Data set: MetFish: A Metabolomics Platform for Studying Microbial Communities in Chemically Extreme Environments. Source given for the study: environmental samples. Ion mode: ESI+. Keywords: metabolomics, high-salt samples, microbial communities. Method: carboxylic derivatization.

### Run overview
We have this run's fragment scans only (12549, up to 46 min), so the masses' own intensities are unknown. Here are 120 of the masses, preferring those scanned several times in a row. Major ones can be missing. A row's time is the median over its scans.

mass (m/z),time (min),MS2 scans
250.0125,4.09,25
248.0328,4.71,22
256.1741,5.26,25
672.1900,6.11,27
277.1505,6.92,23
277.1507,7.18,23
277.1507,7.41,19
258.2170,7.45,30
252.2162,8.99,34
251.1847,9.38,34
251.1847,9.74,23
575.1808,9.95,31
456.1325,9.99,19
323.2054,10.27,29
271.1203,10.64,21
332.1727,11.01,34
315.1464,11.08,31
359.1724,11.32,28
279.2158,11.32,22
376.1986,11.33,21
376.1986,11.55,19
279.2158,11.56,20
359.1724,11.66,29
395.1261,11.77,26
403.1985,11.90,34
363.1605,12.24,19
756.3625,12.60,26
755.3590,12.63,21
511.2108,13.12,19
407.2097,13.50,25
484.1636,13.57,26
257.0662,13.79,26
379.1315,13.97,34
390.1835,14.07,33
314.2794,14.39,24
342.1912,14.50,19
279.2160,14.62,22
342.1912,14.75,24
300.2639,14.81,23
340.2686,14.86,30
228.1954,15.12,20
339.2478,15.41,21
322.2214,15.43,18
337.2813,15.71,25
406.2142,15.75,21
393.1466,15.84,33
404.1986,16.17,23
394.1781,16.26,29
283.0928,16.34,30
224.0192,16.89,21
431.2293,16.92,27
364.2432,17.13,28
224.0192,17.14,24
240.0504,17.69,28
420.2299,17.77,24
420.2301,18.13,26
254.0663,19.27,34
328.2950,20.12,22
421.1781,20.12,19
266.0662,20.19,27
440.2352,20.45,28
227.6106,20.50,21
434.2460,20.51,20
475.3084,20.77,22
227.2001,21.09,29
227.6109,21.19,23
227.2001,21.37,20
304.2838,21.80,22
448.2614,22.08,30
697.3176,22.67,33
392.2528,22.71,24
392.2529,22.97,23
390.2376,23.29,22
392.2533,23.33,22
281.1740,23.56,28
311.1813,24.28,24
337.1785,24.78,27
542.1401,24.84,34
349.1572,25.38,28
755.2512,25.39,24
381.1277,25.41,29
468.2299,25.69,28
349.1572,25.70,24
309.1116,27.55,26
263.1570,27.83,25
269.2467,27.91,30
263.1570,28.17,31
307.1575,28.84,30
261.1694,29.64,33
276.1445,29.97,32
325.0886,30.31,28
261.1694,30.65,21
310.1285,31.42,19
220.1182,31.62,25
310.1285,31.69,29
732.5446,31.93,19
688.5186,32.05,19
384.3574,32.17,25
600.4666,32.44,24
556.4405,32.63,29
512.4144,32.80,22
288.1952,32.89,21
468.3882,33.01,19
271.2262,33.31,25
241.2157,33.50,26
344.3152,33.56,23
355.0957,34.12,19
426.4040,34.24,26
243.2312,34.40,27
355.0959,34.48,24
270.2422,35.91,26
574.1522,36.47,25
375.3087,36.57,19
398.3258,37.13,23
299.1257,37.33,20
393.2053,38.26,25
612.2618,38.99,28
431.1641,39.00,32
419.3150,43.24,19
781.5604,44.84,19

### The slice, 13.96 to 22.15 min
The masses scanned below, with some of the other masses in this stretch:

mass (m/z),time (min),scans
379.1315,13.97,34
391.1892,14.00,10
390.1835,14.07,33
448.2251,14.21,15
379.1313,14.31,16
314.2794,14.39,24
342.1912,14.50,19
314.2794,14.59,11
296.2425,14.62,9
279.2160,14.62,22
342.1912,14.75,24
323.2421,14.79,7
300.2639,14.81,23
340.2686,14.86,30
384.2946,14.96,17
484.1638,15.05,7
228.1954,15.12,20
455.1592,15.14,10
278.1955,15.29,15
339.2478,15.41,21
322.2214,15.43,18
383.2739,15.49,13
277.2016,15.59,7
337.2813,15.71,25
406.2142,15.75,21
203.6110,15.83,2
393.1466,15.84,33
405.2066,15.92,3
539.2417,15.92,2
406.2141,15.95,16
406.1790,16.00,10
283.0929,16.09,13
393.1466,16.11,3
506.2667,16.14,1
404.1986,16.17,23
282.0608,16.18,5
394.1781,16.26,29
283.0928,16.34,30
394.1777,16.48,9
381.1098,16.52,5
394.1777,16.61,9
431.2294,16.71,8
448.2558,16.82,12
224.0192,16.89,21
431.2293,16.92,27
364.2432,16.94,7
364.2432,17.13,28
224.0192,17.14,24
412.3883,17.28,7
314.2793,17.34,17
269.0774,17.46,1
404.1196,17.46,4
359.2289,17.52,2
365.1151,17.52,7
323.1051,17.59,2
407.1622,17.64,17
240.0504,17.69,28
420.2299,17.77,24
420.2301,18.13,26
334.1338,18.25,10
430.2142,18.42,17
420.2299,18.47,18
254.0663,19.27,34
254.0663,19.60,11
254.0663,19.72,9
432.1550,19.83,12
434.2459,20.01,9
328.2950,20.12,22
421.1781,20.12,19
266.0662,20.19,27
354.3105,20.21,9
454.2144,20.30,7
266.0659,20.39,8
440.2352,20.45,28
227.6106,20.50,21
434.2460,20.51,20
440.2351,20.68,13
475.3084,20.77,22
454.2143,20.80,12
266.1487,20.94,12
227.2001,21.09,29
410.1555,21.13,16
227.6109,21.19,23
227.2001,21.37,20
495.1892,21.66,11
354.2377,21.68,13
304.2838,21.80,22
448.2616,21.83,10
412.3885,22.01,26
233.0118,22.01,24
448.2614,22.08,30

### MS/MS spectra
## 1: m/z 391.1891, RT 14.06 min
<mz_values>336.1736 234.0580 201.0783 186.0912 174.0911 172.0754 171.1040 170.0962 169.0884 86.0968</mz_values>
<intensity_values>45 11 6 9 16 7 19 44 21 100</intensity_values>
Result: Ranked ion formulas (unconfirmed): C17H31N2O6S+, score 0.14. Small ions: 170.0962 C12H12N+, 86.0968 C5H12N+.

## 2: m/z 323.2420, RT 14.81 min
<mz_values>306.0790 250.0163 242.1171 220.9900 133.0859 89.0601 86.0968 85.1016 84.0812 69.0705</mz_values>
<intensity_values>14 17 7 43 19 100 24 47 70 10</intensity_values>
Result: Small ions: 89.0601 C4H9O2+, 86.0968 C5H12N+, 85.1016 C6H13+, 84.0812 C5H10N+, 69.0705 C5H9+. Commonly read as 89.0601 (polyethylene glycol unit), 86.0968 (leucine or isoleucine immonium), 84.0812 (lysine or pipecolate immonium), though other structures fit.

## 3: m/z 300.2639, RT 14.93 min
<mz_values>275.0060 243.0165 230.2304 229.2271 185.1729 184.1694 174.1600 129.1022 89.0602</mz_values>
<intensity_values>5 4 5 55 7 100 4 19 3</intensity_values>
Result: Ranked ion formulas (unconfirmed): C16H34N3O2+, score 0.29.

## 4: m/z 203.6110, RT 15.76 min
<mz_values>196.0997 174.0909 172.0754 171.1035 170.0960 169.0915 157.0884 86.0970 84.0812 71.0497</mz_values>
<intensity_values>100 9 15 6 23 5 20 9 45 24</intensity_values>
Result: Not annotated.

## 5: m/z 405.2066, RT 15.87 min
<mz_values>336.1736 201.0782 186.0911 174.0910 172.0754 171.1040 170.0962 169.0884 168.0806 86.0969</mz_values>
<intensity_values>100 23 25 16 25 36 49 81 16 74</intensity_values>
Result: Small ions: 170.0962 C12H12N+, 86.0969 C5H12N+.

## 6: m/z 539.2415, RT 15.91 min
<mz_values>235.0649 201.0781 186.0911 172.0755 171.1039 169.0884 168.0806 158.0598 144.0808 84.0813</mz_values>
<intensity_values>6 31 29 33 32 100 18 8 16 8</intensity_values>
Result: Small ions: 144.0808 C10H10N+, 84.0813 C5H10N+.

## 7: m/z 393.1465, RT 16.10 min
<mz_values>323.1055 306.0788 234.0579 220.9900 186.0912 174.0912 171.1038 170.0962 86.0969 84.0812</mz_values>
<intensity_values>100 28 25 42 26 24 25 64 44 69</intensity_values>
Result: Ion C19H25N2O5S+, likely [M+H]+ of C19H24N2O5S; structure open.
Peak assignments:
- 84.0812 C5H10N+
- 86.0969 C5H12N+
- 170.0962 C12H12N+
- 171.1038 C12H13N+•
- 174.0912 C11H12NO+
- 186.0912 C12H12NO+
- 234.0579 C12H12NO2S+ (C7H13NO3 lost)
- 323.1055 C15H19N2O4S+ (C4H6O lost)

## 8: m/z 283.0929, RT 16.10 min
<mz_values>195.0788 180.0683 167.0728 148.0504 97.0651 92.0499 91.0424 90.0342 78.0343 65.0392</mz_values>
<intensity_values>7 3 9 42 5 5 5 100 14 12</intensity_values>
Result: Tentatively 1-(benzotriazol-1-yloxymethoxy)benzotriazole, c1ccc2c(c1)nnn2OCOn1nnc2ccccc21 or a related isomer (C13H10N6O2, [M+H]+).
Candidates for C13H10N6O2 [M+H]+, with the chance of each:
- 37% 1-(benzotriazol-1-yloxymethoxy)benzotriazole, c1ccc2c(c1)nnn2OCOn1nnc2ccccc21
- 6% N,N'-bis(2,1,3-benzoxadiazol-4-yl)methanediamine, c1cc(NCNc2cccc3nonc23)c2nonc2c1
- 57% none of these
Peak assignments:
- 65.0392 C5H5+
- 78.0343 C5H4N+
- 90.0342 C6H4N+ (C7H7N5O2 lost)
- 92.0499 C6H6N+ (C7H5N5O2 lost)
- 148.0504 C7H6N3O+ (C6H5N3O lost)

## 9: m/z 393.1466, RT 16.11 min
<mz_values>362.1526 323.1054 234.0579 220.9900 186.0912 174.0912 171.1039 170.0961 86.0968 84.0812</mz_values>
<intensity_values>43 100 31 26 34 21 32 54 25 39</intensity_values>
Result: Likely calcium adduct ion: CaC15H30N2O5Cl+.

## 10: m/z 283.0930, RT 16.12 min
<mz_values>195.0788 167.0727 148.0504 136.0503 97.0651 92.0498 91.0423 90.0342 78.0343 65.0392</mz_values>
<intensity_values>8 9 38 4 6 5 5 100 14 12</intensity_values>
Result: Tentatively 1-(benzotriazol-1-yloxymethoxy)benzotriazole, c1ccc2c(c1)nnn2OCOn1nnc2ccccc21 or a related isomer (C13H10N6O2, [M+H]+).
Candidates for C13H10N6O2 [M+H]+, with the chance of each:
- 37% 1-(benzotriazol-1-yloxymethoxy)benzotriazole, c1ccc2c(c1)nnn2OCOn1nnc2ccccc21
- 6% N,N'-bis(2,1,3-benzoxadiazol-4-yl)methanediamine, c1cc(NCNc2cccc3nonc23)c2nonc2c1
- 57% none of these
Peak assignments:
- 65.0392 C5H5+
- 78.0343 C5H4N+
- 90.0342 C6H4N+ (C7H7N5O2 lost)
- 92.0498 C6H6N+ (C7H5N5O2 lost)
- 148.0504 C7H6N3O+ (C6H5N3O lost)

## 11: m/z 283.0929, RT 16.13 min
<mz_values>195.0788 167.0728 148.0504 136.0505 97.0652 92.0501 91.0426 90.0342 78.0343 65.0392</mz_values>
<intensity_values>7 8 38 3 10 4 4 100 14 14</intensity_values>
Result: Tentatively 1-(benzotriazol-1-yloxymethoxy)benzotriazole, c1ccc2c(c1)nnn2OCOn1nnc2ccccc21 or a related isomer (C13H10N6O2, [M+H]+).
Candidates for C13H10N6O2 [M+H]+, with the chance of each:
- 37% 1-(benzotriazol-1-yloxymethoxy)benzotriazole, c1ccc2c(c1)nnn2OCOn1nnc2ccccc21
- 6% N,N'-bis(2,1,3-benzoxadiazol-4-yl)methanediamine, c1cc(NCNc2cccc3nonc23)c2nonc2c1
- 57% none of these
Peak assignments:
- 65.0392 C5H5+
- 78.0343 C5H4N+
- 90.0342 C6H4N+ (C7H7N5O2 lost)
- 92.0501 C6H6N+ (C7H5N5O2 lost)
- 148.0504 C7H6N3O+ (C6H5N3O lost)

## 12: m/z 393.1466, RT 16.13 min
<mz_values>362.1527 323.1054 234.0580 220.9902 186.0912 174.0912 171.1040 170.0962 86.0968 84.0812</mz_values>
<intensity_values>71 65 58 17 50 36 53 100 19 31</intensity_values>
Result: Likely calcium adduct ion: CaC15H30N2O5Cl+.

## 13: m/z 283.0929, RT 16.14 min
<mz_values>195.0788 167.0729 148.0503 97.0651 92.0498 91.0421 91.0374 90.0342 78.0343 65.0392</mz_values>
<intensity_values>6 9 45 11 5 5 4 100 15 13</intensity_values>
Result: Tentatively 1-(benzotriazol-1-yloxymethoxy)benzotriazole, c1ccc2c(c1)nnn2OCOn1nnc2ccccc21 or a related isomer (C13H10N6O2, [M+H]+).
Candidates for C13H10N6O2 [M+H]+, with the chance of each:
- 37% 1-(benzotriazol-1-yloxymethoxy)benzotriazole, c1ccc2c(c1)nnn2OCOn1nnc2ccccc21
- 6% N,N'-bis(2,1,3-benzoxadiazol-4-yl)methanediamine, c1cc(NCNc2cccc3nonc23)c2nonc2c1
- 57% none of these
Peak assignments:
- 65.0392 C5H5+
- 78.0343 C5H4N+
- 90.0342 C6H4N+ (C7H7N5O2 lost)
- 92.0498 C6H6N+ (C7H5N5O2 lost)
- 148.0503 C7H6N3O+ (C6H5N3O lost)

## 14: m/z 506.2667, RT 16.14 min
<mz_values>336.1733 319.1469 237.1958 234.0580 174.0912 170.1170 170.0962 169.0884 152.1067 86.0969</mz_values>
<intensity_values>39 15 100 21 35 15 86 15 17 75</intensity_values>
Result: Small ions: 170.0962 C12H12N+, 86.0969 C5H12N+.

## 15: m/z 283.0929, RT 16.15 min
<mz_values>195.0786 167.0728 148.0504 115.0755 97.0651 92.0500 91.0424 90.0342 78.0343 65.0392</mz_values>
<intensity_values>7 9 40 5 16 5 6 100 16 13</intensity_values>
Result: Tentatively 1-(benzotriazol-1-yloxymethoxy)benzotriazole, c1ccc2c(c1)nnn2OCOn1nnc2ccccc21 or a related isomer (C13H10N6O2, [M+H]+).
Candidates for C13H10N6O2 [M+H]+, with the chance of each:
- 37% 1-(benzotriazol-1-yloxymethoxy)benzotriazole, c1ccc2c(c1)nnn2OCOn1nnc2ccccc21
- 6% N,N'-bis(2,1,3-benzoxadiazol-4-yl)methanediamine, c1cc(NCNc2cccc3nonc23)c2nonc2c1
- 57% none of these
Peak assignments:
- 65.0392 C5H5+
- 78.0343 C5H4N+
- 90.0342 C6H4N+ (C7H7N5O2 lost)
- 92.0500 C6H6N+ (C7H5N5O2 lost)
- 148.0504 C7H6N3O+ (C6H5N3O lost)

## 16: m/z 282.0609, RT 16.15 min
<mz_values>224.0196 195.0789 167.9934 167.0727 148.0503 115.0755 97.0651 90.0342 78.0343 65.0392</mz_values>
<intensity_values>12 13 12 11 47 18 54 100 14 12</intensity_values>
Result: Small ions: 97.0651 C6H9O+, 90.0342 C6H4N+, 78.0343 C5H4N+, 65.0392 C5H5+.

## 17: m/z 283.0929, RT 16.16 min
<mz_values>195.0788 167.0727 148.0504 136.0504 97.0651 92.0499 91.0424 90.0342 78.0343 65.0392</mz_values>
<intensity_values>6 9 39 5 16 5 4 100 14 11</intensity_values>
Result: Tentatively 1-(benzotriazol-1-yloxymethoxy)benzotriazole, c1ccc2c(c1)nnn2OCOn1nnc2ccccc21 or a related isomer (C13H10N6O2, [M+H]+).
Candidates for C13H10N6O2 [M+H]+, with the chance of each:
- 37% 1-(benzotriazol-1-yloxymethoxy)benzotriazole, c1ccc2c(c1)nnn2OCOn1nnc2ccccc21
- 6% N,N'-bis(2,1,3-benzoxadiazol-4-yl)methanediamine, c1cc(NCNc2cccc3nonc23)c2nonc2c1
- 57% none of these
Peak assignments:
- 65.0392 C5H5+
- 78.0343 C5H4N+
- 90.0342 C6H4N+ (C7H7N5O2 lost)
- 92.0499 C6H6N+ (C7H5N5O2 lost)
- 136.0504 C6H6N3O+ (C7H5N3O lost)
- 148.0504 C7H6N3O+ (C6H5N3O lost)

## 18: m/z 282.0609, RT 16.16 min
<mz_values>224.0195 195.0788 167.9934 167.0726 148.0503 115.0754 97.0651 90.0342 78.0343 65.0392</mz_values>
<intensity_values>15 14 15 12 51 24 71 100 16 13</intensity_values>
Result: Small ions: 148.0503 C7H6N3O+, 97.0651 C6H9O+, 90.0342 C6H4N+, 78.0343 C5H4N+, 65.0392 C5H5+.

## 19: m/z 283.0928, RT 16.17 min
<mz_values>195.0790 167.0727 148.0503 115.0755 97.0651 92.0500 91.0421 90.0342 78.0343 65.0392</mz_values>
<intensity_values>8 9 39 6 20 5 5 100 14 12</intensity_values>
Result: Tentatively 1-(benzotriazol-1-yloxymethoxy)benzotriazole, c1ccc2c(c1)nnn2OCOn1nnc2ccccc21 or a related isomer (C13H10N6O2, [M+H]+).
Candidates for C13H10N6O2 [M+H]+, with the chance of each:
- 37% 1-(benzotriazol-1-yloxymethoxy)benzotriazole, c1ccc2c(c1)nnn2OCOn1nnc2ccccc21
- 6% N,N'-bis(2,1,3-benzoxadiazol-4-yl)methanediamine, c1cc(NCNc2cccc3nonc23)c2nonc2c1
- 57% none of these
Peak assignments:
- 65.0392 C5H5+
- 78.0343 C5H4N+
- 90.0342 C6H4N+ (C7H7N5O2 lost)
- 92.0500 C6H6N+ (C7H5N5O2 lost)
- 148.0503 C7H6N3O+ (C6H5N3O lost)

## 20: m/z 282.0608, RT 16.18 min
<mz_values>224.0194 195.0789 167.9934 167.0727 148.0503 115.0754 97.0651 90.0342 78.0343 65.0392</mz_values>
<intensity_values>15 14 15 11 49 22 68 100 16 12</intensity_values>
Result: Small ions: 148.0503 C7H6N3O+, 97.0651 C6H9O+, 90.0342 C6H4N+, 78.0343 C5H4N+, 65.0392 C5H5+.

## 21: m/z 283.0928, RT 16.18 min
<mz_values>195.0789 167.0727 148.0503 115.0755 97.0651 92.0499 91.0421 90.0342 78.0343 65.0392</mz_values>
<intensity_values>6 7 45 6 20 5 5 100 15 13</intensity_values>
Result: Tentatively 1-(benzotriazol-1-yloxymethoxy)benzotriazole, c1ccc2c(c1)nnn2OCOn1nnc2ccccc21 or a related isomer (C13H10N6O2, [M+H]+).
Candidates for C13H10N6O2 [M+H]+, with the chance of each:
- 37% 1-(benzotriazol-1-yloxymethoxy)benzotriazole, c1ccc2c(c1)nnn2OCOn1nnc2ccccc21
- 6% N,N'-bis(2,1,3-benzoxadiazol-4-yl)methanediamine, c1cc(NCNc2cccc3nonc23)c2nonc2c1
- 57% none of these
Peak assignments:
- 65.0392 C5H5+
- 78.0343 C5H4N+
- 90.0342 C6H4N+ (C7H7N5O2 lost)
- 92.0499 C6H6N+ (C7H5N5O2 lost)
- 148.0503 C7H6N3O+ (C6H5N3O lost)

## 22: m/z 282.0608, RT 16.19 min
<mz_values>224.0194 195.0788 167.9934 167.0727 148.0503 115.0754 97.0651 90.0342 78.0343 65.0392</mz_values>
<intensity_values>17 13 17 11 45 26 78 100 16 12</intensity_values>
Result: Small ions: 148.0503 C7H6N3O+, 97.0651 C6H9O+, 90.0342 C6H4N+, 78.0343 C5H4N+, 65.0392 C5H5+.

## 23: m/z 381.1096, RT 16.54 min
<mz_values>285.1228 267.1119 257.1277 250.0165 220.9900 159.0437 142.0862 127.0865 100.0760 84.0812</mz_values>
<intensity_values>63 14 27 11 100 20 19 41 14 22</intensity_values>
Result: Small ions: 100.0760 C5H10NO+, 84.0812 C5H10N+. Commonly read as 84.0812 (lysine or pipecolate immonium), though other structures fit.

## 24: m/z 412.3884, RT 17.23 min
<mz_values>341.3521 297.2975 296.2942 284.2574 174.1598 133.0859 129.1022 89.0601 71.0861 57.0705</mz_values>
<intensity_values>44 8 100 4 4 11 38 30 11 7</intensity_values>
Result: Best ion formula, uncertain: C24H50N3O2+.
Peak assignments:
- 57.0705 C4H9+
- 71.0861 C5H11+
- 129.1022 C6H13N2O+
- 341.3521 C21H45N2O+ (C3H5NO lost)

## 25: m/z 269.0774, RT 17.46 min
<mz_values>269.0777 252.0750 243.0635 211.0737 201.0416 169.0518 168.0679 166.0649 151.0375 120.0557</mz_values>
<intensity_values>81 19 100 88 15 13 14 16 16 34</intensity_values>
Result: Likely calcium adduct ion: CaC8H18N2O4Na+.

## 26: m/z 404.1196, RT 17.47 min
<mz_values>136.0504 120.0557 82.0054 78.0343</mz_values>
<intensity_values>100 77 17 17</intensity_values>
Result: Ranked ion formulas (unconfirmed): C17H18N5O7+, score 0.35. Small ions: 120.0557 C6H6N3+, 78.0343 C5H4N+.

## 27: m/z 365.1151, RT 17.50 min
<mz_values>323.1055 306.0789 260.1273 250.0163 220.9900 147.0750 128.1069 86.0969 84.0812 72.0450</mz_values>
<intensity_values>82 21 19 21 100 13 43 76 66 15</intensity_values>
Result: Best ion formula, uncertain: C17H21N2O5S+.
Peak assignments:
- 72.0450 C3H6NO+
- 84.0812 C5H10N+
- 86.0969 C5H12N+
- 128.1069 C7H14NO+
- 306.0789 C15H16NO4S+ (C2H5NO lost)
- 323.1055 C15H19N2O4S+ (C2H2O lost)

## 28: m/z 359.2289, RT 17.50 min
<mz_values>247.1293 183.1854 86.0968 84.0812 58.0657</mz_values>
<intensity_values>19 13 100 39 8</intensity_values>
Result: Small ions: 86.0968 C5H12N+, 84.0812 C5H10N+, 58.0657 C3H8N+. Commonly read as 86.0968 (leucine or isoleucine immonium), 84.0812 (lysine or pipecolate immonium), though other structures fit.

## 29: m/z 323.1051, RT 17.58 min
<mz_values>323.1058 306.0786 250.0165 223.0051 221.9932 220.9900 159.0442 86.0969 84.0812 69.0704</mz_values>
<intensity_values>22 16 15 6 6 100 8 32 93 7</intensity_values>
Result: Ion C15H19N2O4S+, likely [M+H]+ of C15H18N2O4S; structure open.
Peak assignments:
- 69.0704 C5H9+
- 84.0812 C5H10N+
- 86.0969 C5H12N+
- 159.0442 C10H7O2+ (C5H12N2O2S lost)
- 250.0165 C11H8NO4S+ (C4H11N lost)
- 323.1058 C15H19N2O4S+ precursor

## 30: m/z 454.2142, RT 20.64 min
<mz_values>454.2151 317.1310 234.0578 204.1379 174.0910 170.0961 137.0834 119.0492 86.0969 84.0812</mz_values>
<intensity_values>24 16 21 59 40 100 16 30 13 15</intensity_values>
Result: Ion C25H32N3O3S+, likely [M+H]+ of C25H31N3O3S; structure open.
Peak assignments:
- 84.0812 C5H10N+
- 86.0969 C5H12N+
- 119.0492 C8H7O+
- 137.0834 C8H11NO+•
- 170.0961 C12H12N+
- 174.0910 C11H12NO+
- 204.1379 C13H18NO+
- 454.2151 C25H32N3O3S+ precursor

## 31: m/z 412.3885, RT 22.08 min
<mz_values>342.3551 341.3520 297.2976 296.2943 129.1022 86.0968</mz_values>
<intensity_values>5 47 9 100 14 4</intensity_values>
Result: Best ion formula, uncertain: C24H50N3O2+.
Peak assignments:
- 129.1022 C6H13N2O+
- 296.2943 C19H38NO+ (C5H12N2O lost)
- 341.3520 C21H45N2O+ (C3H5NO lost)

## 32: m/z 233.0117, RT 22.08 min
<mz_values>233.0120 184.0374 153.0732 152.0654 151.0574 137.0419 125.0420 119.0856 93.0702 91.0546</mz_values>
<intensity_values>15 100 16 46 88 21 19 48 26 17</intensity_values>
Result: Small ions: 93.0702 C7H9+, 91.0546 C7H7+. Commonly read as 91.0546 (benzyl or tropylium), though other structures fit.

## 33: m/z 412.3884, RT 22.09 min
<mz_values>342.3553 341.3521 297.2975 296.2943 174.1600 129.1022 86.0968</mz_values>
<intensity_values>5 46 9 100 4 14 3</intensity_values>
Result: Best ion formula, uncertain: C24H50N3O2+.
Peak assignments:
- 129.1022 C6H13N2O+
- 296.2943 C19H38NO+ (C5H12N2O lost)
- 341.3521 C21H45N2O+ (C3H5NO lost)

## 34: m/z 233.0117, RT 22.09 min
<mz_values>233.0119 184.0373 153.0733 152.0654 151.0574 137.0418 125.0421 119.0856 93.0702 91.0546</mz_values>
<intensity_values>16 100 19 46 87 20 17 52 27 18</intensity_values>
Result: Small ions: 93.0702 C7H9+, 91.0546 C7H7+. Commonly read as 91.0546 (benzyl or tropylium), though other structures fit.

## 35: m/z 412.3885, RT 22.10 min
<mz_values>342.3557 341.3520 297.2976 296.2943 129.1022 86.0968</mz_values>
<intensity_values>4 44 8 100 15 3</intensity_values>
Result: Best ion formula, uncertain: C24H50N3O2+.
Peak assignments:
- 129.1022 C6H13N2O+
- 296.2943 C19H38NO+ (C5H12N2O lost)

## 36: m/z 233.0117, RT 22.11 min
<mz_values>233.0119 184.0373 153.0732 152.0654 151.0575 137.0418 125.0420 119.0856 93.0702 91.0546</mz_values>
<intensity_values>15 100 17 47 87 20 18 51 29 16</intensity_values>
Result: Small ions: 93.0702 C7H9+, 91.0546 C7H7+. Commonly read as 91.0546 (benzyl or tropylium), though other structures fit.

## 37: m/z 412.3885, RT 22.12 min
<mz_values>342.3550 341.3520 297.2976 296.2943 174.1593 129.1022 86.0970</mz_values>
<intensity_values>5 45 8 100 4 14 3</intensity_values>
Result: Best ion formula, uncertain: C24H50N3O2+.
Peak assignments:
- 129.1022 C6H13N2O+
- 296.2943 C19H38NO+ (C5H12N2O lost)
- 341.3520 C21H45N2O+ (C3H5NO lost)

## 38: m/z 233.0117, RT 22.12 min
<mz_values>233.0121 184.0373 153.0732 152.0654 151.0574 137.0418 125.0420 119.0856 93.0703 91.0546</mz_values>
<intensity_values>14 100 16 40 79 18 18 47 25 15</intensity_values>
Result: Small ions: 93.0703 C7H9+, 91.0546 C7H7+. Commonly read as 91.0546 (benzyl or tropylium), though other structures fit.

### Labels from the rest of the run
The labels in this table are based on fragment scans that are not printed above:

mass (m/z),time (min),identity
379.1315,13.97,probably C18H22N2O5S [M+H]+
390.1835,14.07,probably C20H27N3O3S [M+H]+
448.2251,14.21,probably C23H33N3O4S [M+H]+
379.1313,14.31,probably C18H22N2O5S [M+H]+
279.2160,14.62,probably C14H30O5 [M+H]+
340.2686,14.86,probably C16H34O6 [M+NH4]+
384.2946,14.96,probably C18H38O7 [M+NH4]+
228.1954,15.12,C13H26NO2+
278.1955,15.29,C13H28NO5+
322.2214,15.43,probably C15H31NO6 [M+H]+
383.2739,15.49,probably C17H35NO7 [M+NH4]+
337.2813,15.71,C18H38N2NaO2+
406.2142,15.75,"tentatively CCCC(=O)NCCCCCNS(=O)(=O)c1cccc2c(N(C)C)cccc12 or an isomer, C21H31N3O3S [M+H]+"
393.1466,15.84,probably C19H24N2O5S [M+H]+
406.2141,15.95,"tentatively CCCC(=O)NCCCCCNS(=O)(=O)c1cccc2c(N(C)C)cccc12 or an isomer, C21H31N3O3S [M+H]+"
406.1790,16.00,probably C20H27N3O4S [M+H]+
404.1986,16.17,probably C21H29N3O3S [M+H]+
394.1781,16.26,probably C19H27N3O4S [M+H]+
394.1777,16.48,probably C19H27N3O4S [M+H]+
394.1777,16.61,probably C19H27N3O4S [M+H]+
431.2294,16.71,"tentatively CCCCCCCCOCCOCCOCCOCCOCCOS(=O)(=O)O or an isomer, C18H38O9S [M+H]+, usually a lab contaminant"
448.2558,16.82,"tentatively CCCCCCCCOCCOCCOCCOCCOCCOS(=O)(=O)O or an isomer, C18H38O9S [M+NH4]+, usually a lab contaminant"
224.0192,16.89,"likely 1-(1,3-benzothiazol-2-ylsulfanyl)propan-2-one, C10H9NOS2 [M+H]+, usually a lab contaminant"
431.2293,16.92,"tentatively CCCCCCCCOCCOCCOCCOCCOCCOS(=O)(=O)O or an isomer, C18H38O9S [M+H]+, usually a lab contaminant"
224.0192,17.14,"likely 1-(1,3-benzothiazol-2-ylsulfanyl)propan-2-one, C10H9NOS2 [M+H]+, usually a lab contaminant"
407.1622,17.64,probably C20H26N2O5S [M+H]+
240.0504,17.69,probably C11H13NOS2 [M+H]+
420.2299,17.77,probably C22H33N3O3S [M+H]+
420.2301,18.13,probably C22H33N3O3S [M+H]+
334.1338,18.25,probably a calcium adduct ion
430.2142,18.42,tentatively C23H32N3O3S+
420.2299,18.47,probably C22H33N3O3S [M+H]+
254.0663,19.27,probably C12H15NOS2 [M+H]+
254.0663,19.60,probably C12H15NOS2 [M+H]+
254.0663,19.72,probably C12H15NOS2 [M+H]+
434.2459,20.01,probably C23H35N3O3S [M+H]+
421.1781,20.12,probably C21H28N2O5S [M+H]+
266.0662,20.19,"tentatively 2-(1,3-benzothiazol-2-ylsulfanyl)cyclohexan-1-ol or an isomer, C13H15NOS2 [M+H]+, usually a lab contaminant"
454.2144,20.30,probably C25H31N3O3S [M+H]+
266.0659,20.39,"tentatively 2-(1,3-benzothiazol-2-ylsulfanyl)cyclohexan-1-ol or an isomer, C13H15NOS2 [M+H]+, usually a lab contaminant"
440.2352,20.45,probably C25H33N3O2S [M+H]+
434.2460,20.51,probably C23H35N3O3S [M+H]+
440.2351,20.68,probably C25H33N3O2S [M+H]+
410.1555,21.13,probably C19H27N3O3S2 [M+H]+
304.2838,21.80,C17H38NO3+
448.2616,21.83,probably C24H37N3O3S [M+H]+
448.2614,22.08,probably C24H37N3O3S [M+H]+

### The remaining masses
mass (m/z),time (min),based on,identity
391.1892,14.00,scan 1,unlabelled
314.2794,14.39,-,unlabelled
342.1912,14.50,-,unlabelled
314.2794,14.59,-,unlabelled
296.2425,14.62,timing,probably [M+NH4]+ of the molecule that gives 279.2160 (C14H30O5)
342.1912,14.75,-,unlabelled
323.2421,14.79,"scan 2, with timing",probably [M+H]+ of the molecule that gives 340.2686 (C16H34O6)
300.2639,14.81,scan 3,unlabelled
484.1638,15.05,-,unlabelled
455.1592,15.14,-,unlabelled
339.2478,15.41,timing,probably [M+NH4]+ of the molecule that gives 322.2214 (C15H31NO6)
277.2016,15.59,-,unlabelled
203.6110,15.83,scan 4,unlabelled
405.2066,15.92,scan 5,unlabelled
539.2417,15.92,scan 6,unlabelled
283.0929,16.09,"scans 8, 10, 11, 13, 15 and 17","tentatively 1-(benzotriazol-1-yloxymethoxy)benzotriazole or an isomer, C13H10N6O2 [M+H]+"
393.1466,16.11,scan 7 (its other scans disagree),probably C19H24N2O5S [M+H]+
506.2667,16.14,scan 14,unlabelled
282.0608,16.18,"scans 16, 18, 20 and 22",unlabelled
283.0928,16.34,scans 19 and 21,"tentatively 1-(benzotriazol-1-yloxymethoxy)benzotriazole or an isomer, C13H10N6O2 [M+H]+"
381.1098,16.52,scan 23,unlabelled
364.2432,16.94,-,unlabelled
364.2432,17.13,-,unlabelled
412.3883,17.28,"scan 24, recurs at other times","tentatively C24H50N3O2+ (perhaps background, or a peak's tail)"
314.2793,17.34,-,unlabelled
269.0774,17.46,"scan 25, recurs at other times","probably a calcium adduct ion (perhaps background, or a peak's tail)"
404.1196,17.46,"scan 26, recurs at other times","unlabelled (perhaps background, or a peak's tail)"
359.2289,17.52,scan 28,unlabelled
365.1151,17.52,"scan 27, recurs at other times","tentatively C17H21N2O5S+ (perhaps background, or a peak's tail)"
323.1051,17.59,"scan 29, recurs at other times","probably C15H18N2O4S [M+H]+ (perhaps background, or a peak's tail)"
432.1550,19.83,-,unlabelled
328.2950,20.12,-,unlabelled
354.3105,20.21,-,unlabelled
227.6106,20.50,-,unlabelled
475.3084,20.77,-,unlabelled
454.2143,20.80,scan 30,probably C25H31N3O3S [M+H]+
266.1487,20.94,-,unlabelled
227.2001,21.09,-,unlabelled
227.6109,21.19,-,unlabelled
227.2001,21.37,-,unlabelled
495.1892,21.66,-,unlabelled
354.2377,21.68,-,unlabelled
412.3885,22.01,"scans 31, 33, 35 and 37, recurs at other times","tentatively C24H50N3O2+ (perhaps background, or a peak's tail)"
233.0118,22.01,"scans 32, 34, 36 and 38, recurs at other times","unlabelled (perhaps background, or a peak's tail)"

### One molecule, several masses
- At 14.62 min, 2 masses probably come from one molecule, C14H30O5: 279.2160 [M+H]+ and 296.2425 [M+NH4]+.
- At 14.86 min, 2 masses probably come from one molecule, C16H34O6: 340.2686 [M+NH4]+ and 323.2421 [M+H]+.
- At 15.43 min, 2 masses probably come from one molecule, C15H31NO6: 322.2214 [M+H]+ and 339.2478 [M+NH4]+.